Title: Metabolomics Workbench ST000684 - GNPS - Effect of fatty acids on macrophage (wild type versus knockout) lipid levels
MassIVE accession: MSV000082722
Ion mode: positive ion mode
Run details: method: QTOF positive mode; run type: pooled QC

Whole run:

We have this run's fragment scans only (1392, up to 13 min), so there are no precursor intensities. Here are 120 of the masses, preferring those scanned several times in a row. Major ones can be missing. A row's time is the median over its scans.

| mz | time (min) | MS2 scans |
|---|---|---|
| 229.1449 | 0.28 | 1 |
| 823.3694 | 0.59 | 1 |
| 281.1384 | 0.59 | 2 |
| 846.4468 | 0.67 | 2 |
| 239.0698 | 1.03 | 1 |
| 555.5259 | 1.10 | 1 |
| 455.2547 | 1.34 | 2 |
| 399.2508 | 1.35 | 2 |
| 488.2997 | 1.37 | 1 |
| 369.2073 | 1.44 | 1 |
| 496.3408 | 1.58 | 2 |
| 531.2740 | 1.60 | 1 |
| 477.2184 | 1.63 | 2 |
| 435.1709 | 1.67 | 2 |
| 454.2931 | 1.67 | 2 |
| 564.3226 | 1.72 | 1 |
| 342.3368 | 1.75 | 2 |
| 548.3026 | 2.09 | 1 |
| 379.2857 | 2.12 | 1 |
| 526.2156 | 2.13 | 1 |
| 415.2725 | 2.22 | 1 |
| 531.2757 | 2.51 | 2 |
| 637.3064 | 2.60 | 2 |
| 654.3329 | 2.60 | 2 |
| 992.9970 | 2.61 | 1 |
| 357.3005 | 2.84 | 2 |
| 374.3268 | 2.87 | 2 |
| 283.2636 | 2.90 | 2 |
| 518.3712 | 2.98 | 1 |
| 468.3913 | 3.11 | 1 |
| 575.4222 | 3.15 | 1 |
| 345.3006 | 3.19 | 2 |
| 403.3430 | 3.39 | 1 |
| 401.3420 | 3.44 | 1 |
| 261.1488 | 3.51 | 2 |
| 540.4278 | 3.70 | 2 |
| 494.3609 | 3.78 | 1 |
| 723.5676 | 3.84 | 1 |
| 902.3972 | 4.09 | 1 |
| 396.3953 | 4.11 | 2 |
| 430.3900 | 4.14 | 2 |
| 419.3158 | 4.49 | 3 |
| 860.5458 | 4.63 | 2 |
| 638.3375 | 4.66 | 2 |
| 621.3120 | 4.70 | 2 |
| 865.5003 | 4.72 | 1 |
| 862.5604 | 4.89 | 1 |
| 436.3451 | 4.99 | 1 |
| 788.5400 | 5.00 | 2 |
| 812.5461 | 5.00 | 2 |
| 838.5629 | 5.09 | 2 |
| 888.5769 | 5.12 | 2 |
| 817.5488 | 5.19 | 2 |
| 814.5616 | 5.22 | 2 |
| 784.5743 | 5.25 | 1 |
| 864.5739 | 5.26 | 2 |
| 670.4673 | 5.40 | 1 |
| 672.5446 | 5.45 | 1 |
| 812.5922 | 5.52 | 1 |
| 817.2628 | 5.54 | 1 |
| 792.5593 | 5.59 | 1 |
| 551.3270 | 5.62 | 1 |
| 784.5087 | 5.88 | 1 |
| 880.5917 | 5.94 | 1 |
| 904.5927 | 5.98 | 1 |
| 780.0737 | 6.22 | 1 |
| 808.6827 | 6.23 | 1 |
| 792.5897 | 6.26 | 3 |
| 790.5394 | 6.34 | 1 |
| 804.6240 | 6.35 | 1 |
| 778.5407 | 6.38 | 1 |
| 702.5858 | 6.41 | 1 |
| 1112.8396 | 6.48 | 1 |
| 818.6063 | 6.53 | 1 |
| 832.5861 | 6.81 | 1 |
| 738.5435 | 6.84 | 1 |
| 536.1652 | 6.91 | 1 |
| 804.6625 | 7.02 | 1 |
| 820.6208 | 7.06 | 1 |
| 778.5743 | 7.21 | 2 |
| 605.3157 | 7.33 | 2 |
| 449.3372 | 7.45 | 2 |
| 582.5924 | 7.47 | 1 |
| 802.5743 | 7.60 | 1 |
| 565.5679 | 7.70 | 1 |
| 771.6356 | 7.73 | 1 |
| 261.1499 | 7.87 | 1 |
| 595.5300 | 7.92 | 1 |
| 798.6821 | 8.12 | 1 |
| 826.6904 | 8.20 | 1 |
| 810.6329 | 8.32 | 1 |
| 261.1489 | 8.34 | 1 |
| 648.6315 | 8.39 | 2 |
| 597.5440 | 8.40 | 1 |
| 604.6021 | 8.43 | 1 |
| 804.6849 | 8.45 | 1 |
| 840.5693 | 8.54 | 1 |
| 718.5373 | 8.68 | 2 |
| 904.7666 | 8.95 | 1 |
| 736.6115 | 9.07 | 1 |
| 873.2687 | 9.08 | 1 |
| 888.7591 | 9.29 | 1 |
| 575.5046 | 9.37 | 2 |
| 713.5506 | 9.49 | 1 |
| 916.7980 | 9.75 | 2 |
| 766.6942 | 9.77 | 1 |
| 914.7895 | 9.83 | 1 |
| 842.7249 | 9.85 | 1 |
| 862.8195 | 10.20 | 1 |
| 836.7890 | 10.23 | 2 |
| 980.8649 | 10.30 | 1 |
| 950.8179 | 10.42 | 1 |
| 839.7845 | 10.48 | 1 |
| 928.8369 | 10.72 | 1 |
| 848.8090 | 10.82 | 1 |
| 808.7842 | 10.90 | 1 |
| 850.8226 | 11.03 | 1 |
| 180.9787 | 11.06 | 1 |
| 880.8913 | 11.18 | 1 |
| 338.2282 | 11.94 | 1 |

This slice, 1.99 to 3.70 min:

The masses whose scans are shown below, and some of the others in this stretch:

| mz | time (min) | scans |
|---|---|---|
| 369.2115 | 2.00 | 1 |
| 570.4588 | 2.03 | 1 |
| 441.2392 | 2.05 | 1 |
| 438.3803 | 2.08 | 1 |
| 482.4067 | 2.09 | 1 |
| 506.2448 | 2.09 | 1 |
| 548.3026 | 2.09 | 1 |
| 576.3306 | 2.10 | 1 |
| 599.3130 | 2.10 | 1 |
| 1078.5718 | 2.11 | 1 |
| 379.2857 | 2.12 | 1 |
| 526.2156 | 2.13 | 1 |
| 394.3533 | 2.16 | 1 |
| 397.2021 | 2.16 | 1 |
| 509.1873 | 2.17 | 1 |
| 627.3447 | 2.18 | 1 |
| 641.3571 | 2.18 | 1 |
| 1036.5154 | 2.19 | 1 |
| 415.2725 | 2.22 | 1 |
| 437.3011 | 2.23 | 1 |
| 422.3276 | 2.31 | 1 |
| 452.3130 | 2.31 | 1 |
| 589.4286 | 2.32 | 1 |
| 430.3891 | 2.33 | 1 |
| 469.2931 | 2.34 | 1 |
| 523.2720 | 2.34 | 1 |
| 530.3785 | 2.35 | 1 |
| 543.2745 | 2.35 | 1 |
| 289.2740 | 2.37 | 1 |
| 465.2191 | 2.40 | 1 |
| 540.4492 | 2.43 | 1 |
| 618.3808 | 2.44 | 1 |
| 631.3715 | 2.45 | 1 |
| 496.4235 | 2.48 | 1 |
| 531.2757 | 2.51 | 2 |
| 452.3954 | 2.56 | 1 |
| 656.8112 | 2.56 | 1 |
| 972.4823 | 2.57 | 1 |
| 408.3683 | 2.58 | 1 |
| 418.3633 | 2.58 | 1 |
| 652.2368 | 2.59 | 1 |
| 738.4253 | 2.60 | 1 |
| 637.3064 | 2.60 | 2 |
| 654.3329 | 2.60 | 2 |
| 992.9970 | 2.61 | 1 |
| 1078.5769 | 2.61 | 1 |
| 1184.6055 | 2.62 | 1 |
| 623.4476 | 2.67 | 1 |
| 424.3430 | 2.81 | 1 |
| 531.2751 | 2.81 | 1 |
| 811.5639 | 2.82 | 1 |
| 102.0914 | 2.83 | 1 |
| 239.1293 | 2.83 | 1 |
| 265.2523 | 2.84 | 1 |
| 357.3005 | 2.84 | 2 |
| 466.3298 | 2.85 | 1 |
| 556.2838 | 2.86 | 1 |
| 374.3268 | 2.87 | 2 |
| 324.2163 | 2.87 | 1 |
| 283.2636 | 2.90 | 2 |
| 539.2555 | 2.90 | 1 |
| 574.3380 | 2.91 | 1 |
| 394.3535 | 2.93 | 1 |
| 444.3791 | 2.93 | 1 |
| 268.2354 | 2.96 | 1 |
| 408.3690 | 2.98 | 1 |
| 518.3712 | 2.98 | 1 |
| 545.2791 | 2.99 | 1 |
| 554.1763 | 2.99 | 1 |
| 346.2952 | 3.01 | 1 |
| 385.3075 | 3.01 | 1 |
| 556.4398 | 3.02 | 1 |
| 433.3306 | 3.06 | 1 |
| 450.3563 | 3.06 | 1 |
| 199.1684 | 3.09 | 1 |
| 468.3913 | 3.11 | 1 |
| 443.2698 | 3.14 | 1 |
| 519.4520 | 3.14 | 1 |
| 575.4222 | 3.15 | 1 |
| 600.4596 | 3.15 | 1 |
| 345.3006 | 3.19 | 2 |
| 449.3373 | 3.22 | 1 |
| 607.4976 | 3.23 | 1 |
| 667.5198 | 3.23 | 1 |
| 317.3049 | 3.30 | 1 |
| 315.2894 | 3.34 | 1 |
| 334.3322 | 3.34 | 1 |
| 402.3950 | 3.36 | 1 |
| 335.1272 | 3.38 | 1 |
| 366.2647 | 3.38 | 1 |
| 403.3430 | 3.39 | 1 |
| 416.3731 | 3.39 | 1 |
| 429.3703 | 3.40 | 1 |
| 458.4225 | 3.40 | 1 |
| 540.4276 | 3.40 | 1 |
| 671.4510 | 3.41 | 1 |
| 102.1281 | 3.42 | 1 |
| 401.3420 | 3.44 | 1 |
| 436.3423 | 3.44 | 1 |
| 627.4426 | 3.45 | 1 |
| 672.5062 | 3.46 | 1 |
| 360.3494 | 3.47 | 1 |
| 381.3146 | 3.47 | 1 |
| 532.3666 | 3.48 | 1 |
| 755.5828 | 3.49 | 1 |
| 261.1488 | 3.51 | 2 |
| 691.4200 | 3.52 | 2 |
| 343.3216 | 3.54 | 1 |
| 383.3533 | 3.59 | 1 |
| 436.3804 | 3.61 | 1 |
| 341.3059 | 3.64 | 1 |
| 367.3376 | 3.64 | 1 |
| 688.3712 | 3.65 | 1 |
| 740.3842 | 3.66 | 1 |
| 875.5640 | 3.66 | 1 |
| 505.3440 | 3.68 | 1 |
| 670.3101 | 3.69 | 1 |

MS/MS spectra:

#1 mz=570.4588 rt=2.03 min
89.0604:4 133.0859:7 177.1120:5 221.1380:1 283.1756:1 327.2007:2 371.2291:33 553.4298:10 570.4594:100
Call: C29H64NO9+; most likely C29H60O9 as [M+NH4]+. No structure assigned. Confidence 0.96. Likely class: Organooxygen compounds.
Structure candidates for C29H60O9 [M+NH4]+, most likely first:
  0.23 CCCCCCCCCCCC(C)OCCOCCOCCOCCOCCOCCOCCOCCO
  0.06 CCCCCCCCCCCCCOCCOCCOCCOCCOCCOCCOCCOCCO
  0.03 CCCCCCC(CCCCCC)OCCOCCOCCOCCOCCOCCOCCOCCO (in silico)
  0.68 something else
Annotated peaks:
  570.4594 C29H64NO9+ (precursor)
  553.4298 C29H61O9+ loss of NH3
  371.2291 C16H35O9+
  327.2007 C14H31O8+
  283.1756 C12H27O7+
  221.1380 C10H21O5+
  177.1120 C8H17O4+
  133.0859 C6H13O3+
  89.0604 C4H9O2+

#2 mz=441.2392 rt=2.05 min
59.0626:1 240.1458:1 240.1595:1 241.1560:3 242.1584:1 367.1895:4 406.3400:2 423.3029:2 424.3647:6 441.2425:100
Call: No confident formula. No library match.

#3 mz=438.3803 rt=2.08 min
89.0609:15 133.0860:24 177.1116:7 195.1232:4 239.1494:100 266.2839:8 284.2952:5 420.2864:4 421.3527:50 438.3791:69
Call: C23H52NO6+; most likely C23H48O6 as [M+NH4]+. No structure assigned. Confidence 0.98. Likely class: Organooxygen compounds.
Structure candidates for C23H48O6 [M+NH4]+, most likely first:
  0.20 2-[2-[2-[2-(2-tridecoxyethoxy)ethoxy]ethoxy]ethoxy]ethanol, CCCCCCCCCCCCCOCCOCCOCCOCCOCCO
  0.08 CCCCCCCCCCCC(C)OCCOCCOCCOCCOCCO (in silico)
  0.03 CC(C)CC(C)CCCC(C)CCOCCOCCOCCOCCOCCO
  0.69 something else
Annotated peaks:
  438.3791 C23H52NO6+ (precursor)
  421.3527 C23H49O6+ loss of NH3
  239.1494 C10H23O6+

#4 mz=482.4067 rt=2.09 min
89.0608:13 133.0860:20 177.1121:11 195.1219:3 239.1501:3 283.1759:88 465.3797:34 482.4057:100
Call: C25H56NO7+; most likely C25H52O7 as [M+NH4]+. No structure assigned. Confidence 0.94. Likely class: Organooxygen compounds.
Structure candidates for C25H52O7 [M+NH4]+, most likely first:
  0.22 CCCCCCCCCCCCCOCCOCCOCCOCCOCCOCCO
  0.10 CCCCCCCCCCCC(C)OCCOCCOCCOCCOCCOCCO (in silico)
  0.68 something else
Annotated peaks:
  482.4057 C25H56NO7+ (precursor)
  465.3797 C25H53O7+ loss of NH3
  283.1759 C12H27O7+

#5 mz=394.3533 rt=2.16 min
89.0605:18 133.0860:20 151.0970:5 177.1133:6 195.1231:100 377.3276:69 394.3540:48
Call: C21H48NO5+; most likely C21H44O5 as [M+NH4]+. No structure assigned. Confidence 0.95. Likely class: Organooxygen compounds.
Structure candidates for C21H44O5 [M+NH4]+, most likely first:
  0.26 2-[2-[2-(2-tridecoxyethoxy)ethoxy]ethoxy]ethanol, CCCCCCCCCCCCCOCCOCCOCCOCCO
  0.03 2-[2-[2-[2-(11-methyldodecoxy)ethoxy]ethoxy]ethoxy]ethanol, CC(C)CCCCCCCCCCOCCOCCOCCOCCO
  0.71 something else
Annotated peaks:
  394.3540 C21H48NO5+ (precursor)
  377.3276 C21H45O5+ loss of NH3
  195.1231 C8H19O5+
  151.0970 C6H15O4+

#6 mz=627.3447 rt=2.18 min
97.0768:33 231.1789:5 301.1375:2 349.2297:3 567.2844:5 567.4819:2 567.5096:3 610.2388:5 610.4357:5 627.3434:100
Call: Ion formula probably C31H57KO8P+. This ion alone may not settle the call.

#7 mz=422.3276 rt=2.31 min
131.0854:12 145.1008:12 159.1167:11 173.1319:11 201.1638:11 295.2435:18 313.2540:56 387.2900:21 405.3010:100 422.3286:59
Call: Ion formula C25H44NO4+; adduct and structure open. Confidence 1.00. Likely class: Glycerolipids.
Annotated peaks:
  422.3286 C25H44NO4+ (precursor)
  405.3010 C25H41O4+ loss of NH3
  387.2900 C25H39O3+ loss of H2O + NH3
  313.2540 C22H33O+
  295.2435 C22H31+
  201.1638 C15H21+
  173.1319 C13H17+
  159.1167 C12H15+
  145.1008 C11H13+
  131.0854 C10H11+

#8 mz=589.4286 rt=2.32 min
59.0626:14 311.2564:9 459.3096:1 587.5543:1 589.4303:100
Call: Ion formula C30H62NaO9+; adduct and structure open. This ion alone may not settle the call.

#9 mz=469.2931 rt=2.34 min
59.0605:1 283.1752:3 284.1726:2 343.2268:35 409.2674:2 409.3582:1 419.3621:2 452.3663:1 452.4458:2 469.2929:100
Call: Ion formula C27H42NaO5+; adduct and structure open. This ion alone may not settle the call. Confidence 0.96.
Annotated peaks:
  469.2929 C27H42NaO5+ (precursor)
  343.2268 C22H31O3+

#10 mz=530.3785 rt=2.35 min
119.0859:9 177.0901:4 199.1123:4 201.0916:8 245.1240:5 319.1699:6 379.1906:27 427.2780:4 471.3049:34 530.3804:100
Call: Neutral losses: C3H9N to 471.3049. Fragments with one fitting formula: 119.0859 C9H11+. No confident formula. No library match.

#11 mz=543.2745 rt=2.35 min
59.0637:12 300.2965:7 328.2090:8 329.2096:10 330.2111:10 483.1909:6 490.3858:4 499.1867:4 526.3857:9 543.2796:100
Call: No confident formula. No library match.

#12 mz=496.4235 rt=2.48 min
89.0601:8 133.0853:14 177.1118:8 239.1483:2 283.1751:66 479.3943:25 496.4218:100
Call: C26H58NO7+; most likely C26H54O7 as [M+NH4]+. No structure assigned. Confidence 0.99. Likely class: Organooxygen compounds.
Annotated peaks:
  496.4218 C26H58NO7+ (precursor)
  479.3943 C26H55O7+ loss of NH3
  283.1751 C12H27O7+

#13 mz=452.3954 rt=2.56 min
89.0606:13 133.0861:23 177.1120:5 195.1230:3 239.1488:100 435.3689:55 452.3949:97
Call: C24H54NO6+; most likely C24H50O6 as [M+NH4]+. No structure assigned. Confidence 0.98. Likely class: Organooxygen compounds.
Structure candidates for C24H50O6 [M+NH4]+, most likely first:
  0.43 CCCCCCCCCCCCCCOCCOCCOCCOCCOCCO
  0.05 CCCCCCCCCCCCC(C)OCCOCCOCCOCCOCCO (in silico)
  0.52 something else
Annotated peaks:
  452.3949 C24H54NO6+ (precursor)
  435.3689 C24H51O6+ loss of NH3
  239.1488 C10H23O6+

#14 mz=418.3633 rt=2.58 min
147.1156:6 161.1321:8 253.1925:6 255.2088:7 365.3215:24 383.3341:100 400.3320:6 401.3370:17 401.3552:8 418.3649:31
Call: Neutral losses: NH3 to 401.3370. Fragments with one fitting formula: 161.1321 C12H17+. No confident formula. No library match.

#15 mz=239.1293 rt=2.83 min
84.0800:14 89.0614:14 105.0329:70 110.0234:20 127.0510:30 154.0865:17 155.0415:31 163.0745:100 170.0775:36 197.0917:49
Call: Fragments with one fitting formula: 84.0800 C5H10N+. No confident formula. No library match.

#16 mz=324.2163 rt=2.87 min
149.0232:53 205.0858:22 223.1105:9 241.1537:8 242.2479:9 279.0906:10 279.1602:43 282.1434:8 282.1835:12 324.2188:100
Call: Ion formula probably C18H30NO4+. This spectrum alone may not be enough to confirm it. Confidence 0.69.
Structure candidates for C18H26O4 [M+NH4]+, most likely first:
  0.24 Dipentyl phthalate, CCCCCOC(=O)c1ccccc1C(=O)OCCCCC
  0.76 something else
Annotated peaks:
  324.2188 C18H30NO4+ (precursor)
  282.1835 C16H26O4+•
  279.1602 C16H23O4+ loss of C2H7N
  149.0232 C8H5O3+

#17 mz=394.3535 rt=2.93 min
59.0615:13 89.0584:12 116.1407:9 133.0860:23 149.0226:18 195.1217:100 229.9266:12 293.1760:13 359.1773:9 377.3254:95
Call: C21H48NO5+; most likely C21H44O5 as [M+NH4]+. No structure assigned. Confidence 0.90. Likely class: Organooxygen compounds.
Structure candidates for C21H44O5 [M+NH4]+, most likely first:
  0.25 2-[2-[2-(2-tridecoxyethoxy)ethoxy]ethoxy]ethanol, CCCCCCCCCCCCCOCCOCCOCCOCCO
  0.03 2-[2-[2-[2-(11-methyldodecoxy)ethoxy]ethoxy]ethoxy]ethanol, CC(C)CCCCCCCCCCOCCOCCOCCOCCO
  0.72 something else
Annotated peaks:
  377.3254 C21H45O5+ loss of NH3
  195.1217 C8H19O5+

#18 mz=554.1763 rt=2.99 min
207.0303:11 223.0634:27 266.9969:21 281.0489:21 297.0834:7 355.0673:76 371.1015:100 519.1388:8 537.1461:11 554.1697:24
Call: Neutral losses: NH3 to 537.1461. No confident formula. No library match.

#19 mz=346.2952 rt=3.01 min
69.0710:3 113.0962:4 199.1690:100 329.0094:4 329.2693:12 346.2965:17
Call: C19H40NO4+; most likely C19H36O4 as [M+NH4]+. No structure assigned. Confidence 0.98.
Structure candidates for C19H36O4 [M+NH4]+, most likely first:
  0.28 (3-heptanoyloxy-2,2-dimethylpropyl) heptanoate, CCCCCCC(=O)OCC(C)(C)COC(=O)CCCCCC
  0.06 4-heptanoyloxypentan-2-yl heptanoate, CCCCCCC(=O)OC(C)CC(C)OC(=O)CCCCCC
  0.04 5-heptanoyloxypentyl heptanoate, CCCCCCC(=O)OCCCCCOC(=O)CCCCCC
  0.62 something else
Annotated peaks:
  346.2965 C19H40NO4+ (precursor)
  329.2693 C19H37O4+ loss of NH3
  199.1690 C12H23O2+

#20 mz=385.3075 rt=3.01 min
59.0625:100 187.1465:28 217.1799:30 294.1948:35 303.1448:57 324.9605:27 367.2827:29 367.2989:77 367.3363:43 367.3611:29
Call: No confident formula. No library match.

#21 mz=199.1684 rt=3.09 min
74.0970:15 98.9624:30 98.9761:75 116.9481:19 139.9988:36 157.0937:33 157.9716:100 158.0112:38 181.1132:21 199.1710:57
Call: No confident formula. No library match.

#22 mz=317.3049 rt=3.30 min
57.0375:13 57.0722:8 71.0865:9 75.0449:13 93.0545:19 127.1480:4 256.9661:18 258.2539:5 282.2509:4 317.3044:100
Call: Likely the lipid MG O-16:0 (C19H40O3, [M+H]+).

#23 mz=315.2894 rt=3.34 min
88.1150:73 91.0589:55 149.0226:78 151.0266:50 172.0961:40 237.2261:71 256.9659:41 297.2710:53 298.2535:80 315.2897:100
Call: No confident formula. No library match.

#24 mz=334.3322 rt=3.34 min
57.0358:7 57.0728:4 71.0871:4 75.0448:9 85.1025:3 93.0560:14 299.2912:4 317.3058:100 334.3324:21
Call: Appears at about the same time as scan 22, and together they fit one molecule, C19H40O3, as [M+H]+ there and [M+NH4]+ here. The ion is then C19H44NO3+.
Annotated peaks:
  334.3324 C19H44NO3+ (precursor)
  317.3058 C19H41O3+ loss of NH3
  75.0448 C3H7O2+

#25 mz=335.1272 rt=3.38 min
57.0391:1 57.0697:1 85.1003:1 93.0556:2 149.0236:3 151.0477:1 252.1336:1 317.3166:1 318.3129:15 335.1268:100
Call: Fragments with one fitting formula: 93.0556 C3H9O3+, 85.1003 C6H13+, 57.0697 C4H9+. No confident formula. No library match.

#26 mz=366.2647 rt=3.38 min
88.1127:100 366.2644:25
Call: Ion formula probably C21H36NO4+. Confidence 0.85.
Annotated peaks:
  366.2644 C21H36NO4+ (precursor)
  88.1127 C5H14N+

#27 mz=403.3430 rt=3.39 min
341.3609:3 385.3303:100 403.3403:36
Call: [M+H]+ of C23H46O5; a weak lead is [3-hydroxy-2,2-bis(hydroxymethyl)propyl] octadecanoate, CCCCCCCCCCCCCCCCCC(=O)OCC(CO)(CO)CO or something close to it. Confidence 0.51. Likely class: Fatty Acyls.
Structure candidates for C23H46O5 [M+H]+, most likely first:
  0.22 [3-hydroxy-2,2-bis(hydroxymethyl)propyl] octadecanoate, CCCCCCCCCCCCCCCCCC(=O)OCC(CO)(CO)CO
  0.06 CC(CCC(C(=O)OCC(CO)(CO)CO)C(C)CC(C)(C)C)CC(C)(C)C
  0.72 something else
Annotated peaks:
  403.3403 C23H47O5+ (precursor)
  385.3303 C23H45O4+ loss of H2O

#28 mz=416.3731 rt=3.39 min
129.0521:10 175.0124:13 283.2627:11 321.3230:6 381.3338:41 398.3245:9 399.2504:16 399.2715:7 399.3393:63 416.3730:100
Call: Ion formula C24H50NO4+; adduct and structure open. This scan alone may not settle the call.

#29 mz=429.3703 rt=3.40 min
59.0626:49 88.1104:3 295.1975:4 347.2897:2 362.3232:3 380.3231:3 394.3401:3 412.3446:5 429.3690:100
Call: Ion formula C24H49N2O4+; adduct and structure open. This ion alone may not settle the call.

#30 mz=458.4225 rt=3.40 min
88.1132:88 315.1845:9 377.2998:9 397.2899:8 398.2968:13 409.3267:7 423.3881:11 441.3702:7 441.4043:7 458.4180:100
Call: Ion formula probably C27H56NO4+. This scan alone may not settle the call.

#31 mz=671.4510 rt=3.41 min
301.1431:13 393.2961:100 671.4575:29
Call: Ion formula probably C38H64NaO8+. Confidence 0.69.
Annotated peaks:
  393.2961 C22H42NaO4+
  301.1431 C18H21O4+

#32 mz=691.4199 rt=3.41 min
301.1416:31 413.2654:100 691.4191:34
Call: Ion formula C40H60NaO8+; adduct and structure open. This scan alone may not settle the call. Confidence 0.92.
Annotated peaks:
  691.4191 C40H60NaO8+ (precursor)
  413.2654 C24H38NaO4+

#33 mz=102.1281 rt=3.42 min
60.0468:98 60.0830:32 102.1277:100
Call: Ion formula probably C6H16N+. Much of the strong signal is not assigned to this ion.

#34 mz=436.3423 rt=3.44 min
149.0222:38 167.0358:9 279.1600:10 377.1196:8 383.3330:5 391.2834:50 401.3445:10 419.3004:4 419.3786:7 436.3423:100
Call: C26H46NO4+; most likely C26H42O4 as [M+NH4]+. No structure assigned. Confidence 0.84. Likely class: Benzene and substituted derivatives. This scan alone may not settle the call.
Annotated peaks:
  436.3423 C26H46NO4+ (precursor)
  391.2834 C24H39O4+ loss of C2H7N
  279.1600 C16H23O4+
  149.0222 C8H5O3+

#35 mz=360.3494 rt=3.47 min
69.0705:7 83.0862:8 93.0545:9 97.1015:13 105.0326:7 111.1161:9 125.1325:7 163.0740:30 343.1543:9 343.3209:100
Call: A weak lead: MG O-18:1, C21H42O3, [M+NH4]+. Confidence 0.66.
Annotated peaks:
  343.3209 C21H43O3+ loss of NH3
  125.1325 C9H17+
  111.1161 C8H15+
  97.1015 C7H13+
  93.0545 C3H9O3+
  83.0862 C6H11+
  69.0705 C5H9+

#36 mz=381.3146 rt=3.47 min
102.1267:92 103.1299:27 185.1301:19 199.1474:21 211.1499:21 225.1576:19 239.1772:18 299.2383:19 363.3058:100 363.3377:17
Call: Fragments with one fitting formula: 102.1267 C6H16N+. No confident formula. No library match.

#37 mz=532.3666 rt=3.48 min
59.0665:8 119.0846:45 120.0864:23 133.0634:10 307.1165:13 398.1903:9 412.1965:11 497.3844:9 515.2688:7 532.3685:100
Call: No confident formula. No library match.

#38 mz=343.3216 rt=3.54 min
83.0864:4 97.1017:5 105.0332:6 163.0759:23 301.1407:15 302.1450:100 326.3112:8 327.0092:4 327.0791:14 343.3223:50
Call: Appears at about the same time as scan 35, and together they fit one molecule, C21H42O3, as [M+NH4]+ there and [M+H]+ here. The ion is then C21H43O3+.

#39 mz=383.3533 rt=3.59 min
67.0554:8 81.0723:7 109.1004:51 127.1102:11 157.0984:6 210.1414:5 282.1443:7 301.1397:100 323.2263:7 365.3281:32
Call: Ion formula C24H47O3+; adduct and structure open. This ion alone may not settle the call.

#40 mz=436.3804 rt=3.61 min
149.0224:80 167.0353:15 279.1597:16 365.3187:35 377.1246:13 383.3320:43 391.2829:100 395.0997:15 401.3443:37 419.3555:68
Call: C27H50NO3+; most likely C27H46O3 as [M+NH4]+. No structure assigned.

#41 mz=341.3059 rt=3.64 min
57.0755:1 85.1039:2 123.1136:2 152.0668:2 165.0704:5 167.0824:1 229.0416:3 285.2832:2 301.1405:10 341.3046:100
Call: Ion formula C21H41O3+; adduct and structure open. This scan alone may not settle the call.

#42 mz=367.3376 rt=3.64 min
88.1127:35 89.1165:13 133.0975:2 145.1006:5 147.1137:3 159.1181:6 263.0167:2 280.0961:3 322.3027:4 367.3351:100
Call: Fragments with one fitting formula: 145.1006 C11H13+, 88.1127 C5H14N+. No confident formula. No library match.

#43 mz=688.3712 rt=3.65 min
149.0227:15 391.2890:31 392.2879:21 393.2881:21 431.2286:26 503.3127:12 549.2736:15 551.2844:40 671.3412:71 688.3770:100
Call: Neutral losses: NH3 to 671.3412. No confident formula. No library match.

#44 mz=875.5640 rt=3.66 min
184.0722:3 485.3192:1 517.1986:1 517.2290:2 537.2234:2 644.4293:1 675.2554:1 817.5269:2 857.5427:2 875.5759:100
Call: No confident formula. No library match.

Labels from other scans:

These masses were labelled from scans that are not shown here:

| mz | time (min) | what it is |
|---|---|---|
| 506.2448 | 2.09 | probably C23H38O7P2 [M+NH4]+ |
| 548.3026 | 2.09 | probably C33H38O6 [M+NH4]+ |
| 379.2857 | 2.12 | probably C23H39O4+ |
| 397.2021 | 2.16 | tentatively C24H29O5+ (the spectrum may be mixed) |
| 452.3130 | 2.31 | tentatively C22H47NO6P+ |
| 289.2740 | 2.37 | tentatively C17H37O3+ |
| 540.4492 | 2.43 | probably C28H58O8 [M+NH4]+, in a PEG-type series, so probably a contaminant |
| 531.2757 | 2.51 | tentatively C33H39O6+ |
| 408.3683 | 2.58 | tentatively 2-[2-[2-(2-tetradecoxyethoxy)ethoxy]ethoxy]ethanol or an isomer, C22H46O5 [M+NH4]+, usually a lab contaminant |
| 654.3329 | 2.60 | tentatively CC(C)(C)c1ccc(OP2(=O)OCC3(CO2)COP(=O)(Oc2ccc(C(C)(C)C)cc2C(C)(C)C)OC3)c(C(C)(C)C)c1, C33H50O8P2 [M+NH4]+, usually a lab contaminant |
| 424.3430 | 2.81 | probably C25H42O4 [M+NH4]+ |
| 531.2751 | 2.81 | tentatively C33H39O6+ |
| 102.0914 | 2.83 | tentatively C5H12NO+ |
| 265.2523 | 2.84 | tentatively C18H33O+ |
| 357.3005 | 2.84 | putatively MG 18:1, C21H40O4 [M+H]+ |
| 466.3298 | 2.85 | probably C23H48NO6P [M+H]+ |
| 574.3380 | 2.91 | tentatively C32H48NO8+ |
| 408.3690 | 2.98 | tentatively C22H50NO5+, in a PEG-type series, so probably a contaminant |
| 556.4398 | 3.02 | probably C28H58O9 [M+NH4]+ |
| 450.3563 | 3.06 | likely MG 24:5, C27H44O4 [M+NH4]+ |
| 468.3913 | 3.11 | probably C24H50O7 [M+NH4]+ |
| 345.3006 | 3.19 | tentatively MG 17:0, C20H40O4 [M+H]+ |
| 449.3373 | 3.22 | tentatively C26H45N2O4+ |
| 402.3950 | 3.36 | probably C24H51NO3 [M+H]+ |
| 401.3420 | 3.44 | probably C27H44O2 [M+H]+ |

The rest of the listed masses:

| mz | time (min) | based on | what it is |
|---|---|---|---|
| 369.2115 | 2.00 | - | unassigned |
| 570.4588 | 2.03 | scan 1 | probably C29H60O9 [M+NH4]+, in a PEG-type series, so probably a contaminant |
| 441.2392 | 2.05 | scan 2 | unassigned |
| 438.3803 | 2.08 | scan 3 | probably C23H48O6 [M+NH4]+, in a PEG-type series, so probably a contaminant |
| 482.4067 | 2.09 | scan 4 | probably C25H52O7 [M+NH4]+, in a PEG-type series, so probably a contaminant |
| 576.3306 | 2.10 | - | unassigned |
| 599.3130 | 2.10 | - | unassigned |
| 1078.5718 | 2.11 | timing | probably [2M+NH4]+ of the molecule that gives 548.3026 (C33H38O6) |
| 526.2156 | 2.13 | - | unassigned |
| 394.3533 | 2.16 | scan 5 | probably C21H44O5 [M+NH4]+, in a PEG-type series, so probably a contaminant |
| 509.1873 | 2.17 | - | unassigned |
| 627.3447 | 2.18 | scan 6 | tentatively C31H57KO8P+ |
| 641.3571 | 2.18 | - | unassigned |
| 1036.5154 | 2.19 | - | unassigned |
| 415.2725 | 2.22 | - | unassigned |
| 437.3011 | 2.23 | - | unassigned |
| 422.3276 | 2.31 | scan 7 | C25H44NO4+ |
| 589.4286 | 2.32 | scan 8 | probably C30H62NaO9+ |
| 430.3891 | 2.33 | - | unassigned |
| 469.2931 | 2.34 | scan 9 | probably C27H42NaO5+ |
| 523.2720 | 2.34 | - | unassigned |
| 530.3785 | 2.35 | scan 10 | unassigned |
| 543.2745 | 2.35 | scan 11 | unassigned |
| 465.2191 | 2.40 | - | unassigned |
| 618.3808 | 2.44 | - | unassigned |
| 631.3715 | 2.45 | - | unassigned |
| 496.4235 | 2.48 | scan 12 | probably C26H54O7 [M+NH4]+, in a PEG-type series, so probably a contaminant |
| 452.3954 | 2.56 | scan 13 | probably C24H50O6 [M+NH4]+, in a PEG-type series, so probably a contaminant |
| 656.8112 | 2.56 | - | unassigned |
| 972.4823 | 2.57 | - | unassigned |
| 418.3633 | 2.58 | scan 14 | unassigned |
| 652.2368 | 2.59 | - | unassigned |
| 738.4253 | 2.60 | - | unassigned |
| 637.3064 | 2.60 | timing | probably [M+H]+ of the molecule that gives 654.3329 (C33H50O8P2), usually a lab contaminant |
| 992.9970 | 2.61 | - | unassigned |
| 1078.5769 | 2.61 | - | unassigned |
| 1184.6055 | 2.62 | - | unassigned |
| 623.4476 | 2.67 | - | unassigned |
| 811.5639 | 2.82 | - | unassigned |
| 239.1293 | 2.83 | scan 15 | unassigned |
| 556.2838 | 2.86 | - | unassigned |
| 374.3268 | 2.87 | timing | probably [M+NH4]+ of the molecule that gives 357.3005 (putatively MG 18:1) |
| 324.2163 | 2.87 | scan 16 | tentatively C18H30NO4+ |
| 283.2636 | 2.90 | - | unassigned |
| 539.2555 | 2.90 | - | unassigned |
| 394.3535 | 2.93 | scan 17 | probably C21H44O5 [M+NH4]+ |
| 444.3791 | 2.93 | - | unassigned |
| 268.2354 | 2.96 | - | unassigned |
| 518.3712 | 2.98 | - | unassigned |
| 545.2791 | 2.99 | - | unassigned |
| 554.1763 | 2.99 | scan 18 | unassigned |
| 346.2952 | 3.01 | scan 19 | probably C19H36O4 [M+NH4]+ |
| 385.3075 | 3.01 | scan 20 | unassigned |
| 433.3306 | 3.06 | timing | probably [M+H]+ of the molecule that gives 450.3563 (likely MG 24:5) |
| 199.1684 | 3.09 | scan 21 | unassigned |
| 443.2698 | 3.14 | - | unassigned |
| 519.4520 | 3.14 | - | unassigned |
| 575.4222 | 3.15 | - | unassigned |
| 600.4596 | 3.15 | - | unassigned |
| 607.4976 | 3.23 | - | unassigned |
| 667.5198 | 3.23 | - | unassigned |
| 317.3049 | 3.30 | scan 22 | likely MG O-16:0, C19H40O3 [M+H]+ |
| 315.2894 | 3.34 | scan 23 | unassigned |
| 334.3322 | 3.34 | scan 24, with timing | probably [M+NH4]+ of the molecule that gives 317.3049 (likely MG O-16:0) |
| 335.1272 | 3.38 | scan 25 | unassigned |
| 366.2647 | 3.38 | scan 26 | tentatively C21H36NO4+ |
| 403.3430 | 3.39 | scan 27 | tentatively [3-hydroxy-2,2-bis(hydroxymethyl)propyl] octadecanoate or an isomer, C23H46O5 [M+H]+, usually a lab contaminant |
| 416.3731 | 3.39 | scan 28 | probably C24H50NO4+ |
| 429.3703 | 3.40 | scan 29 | probably C24H49N2O4+ |
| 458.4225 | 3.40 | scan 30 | tentatively C27H56NO4+ |
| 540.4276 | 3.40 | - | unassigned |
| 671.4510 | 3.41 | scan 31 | tentatively C38H64NaO8+ |
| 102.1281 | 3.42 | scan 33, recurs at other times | tentatively C6H16N+ (the spectrum may be mixed) (perhaps background, or a peak's tail) |
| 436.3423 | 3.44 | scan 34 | probably C26H42O4 [M+NH4]+ |
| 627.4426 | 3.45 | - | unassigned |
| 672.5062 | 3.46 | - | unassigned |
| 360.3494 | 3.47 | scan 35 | tentatively MG O-18:1, C21H42O3 [M+NH4]+ |
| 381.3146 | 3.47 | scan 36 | unassigned |
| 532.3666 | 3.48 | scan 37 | unassigned |
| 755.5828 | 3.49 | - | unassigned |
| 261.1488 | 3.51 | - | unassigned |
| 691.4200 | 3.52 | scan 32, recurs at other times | probably C40H60NaO8+ (perhaps background, or a peak's tail) |
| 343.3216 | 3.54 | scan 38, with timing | probably [M+H]+ of the molecule that gives 360.3494 (tentatively MG O-18:1) |
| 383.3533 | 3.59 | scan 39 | probably C24H47O3+ |
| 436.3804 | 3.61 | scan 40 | probably C27H46O3 [M+NH4]+ |
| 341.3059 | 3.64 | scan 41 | probably C21H41O3+ |
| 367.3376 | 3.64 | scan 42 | unassigned |
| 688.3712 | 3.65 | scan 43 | unassigned |
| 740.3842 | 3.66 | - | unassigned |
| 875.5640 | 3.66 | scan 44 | unassigned |
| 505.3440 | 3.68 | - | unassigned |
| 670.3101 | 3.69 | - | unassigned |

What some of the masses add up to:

- At 2.09 min, 2 masses probably come from one molecule, C33H38O6: 548.3026 [M+NH4]+ and 1078.5718 [2M+NH4]+.
- At 2.60 min, 2 masses probably come from one molecule, tentatively CC(C)(C)c1ccc(OP2(=O)OCC3(CO2)COP(=O)(Oc2ccc(C(C)(C)C)cc2C(C)(C)C)OC3)c(C(C)(C)C)c1 (C33H50O8P2), usually a lab contaminant: 654.3329 [M+NH4]+ and 637.3064 [M+H]+.
- At 2.84 min, 2 masses probably come from one molecule, putatively MG 18:1 (C21H40O4): 357.3005 [M+H]+ and 374.3268 [M+NH4]+.
- At 3.06 min, 2 masses probably come from one molecule, likely MG 24:5 (C27H44O4): 450.3563 [M+NH4]+ and 433.3306 [M+H]+.
- At 3.30 min, 2 masses probably come from one molecule, likely MG O-16:0 (C19H40O3): 317.3049 [M+H]+ and 334.3322 [M+NH4]+.
- At 3.47 min, 2 masses probably come from one molecule, tentatively MG O-18:1 (C21H42O3): 360.3494 [M+NH4]+ and 343.3216 [M+H]+.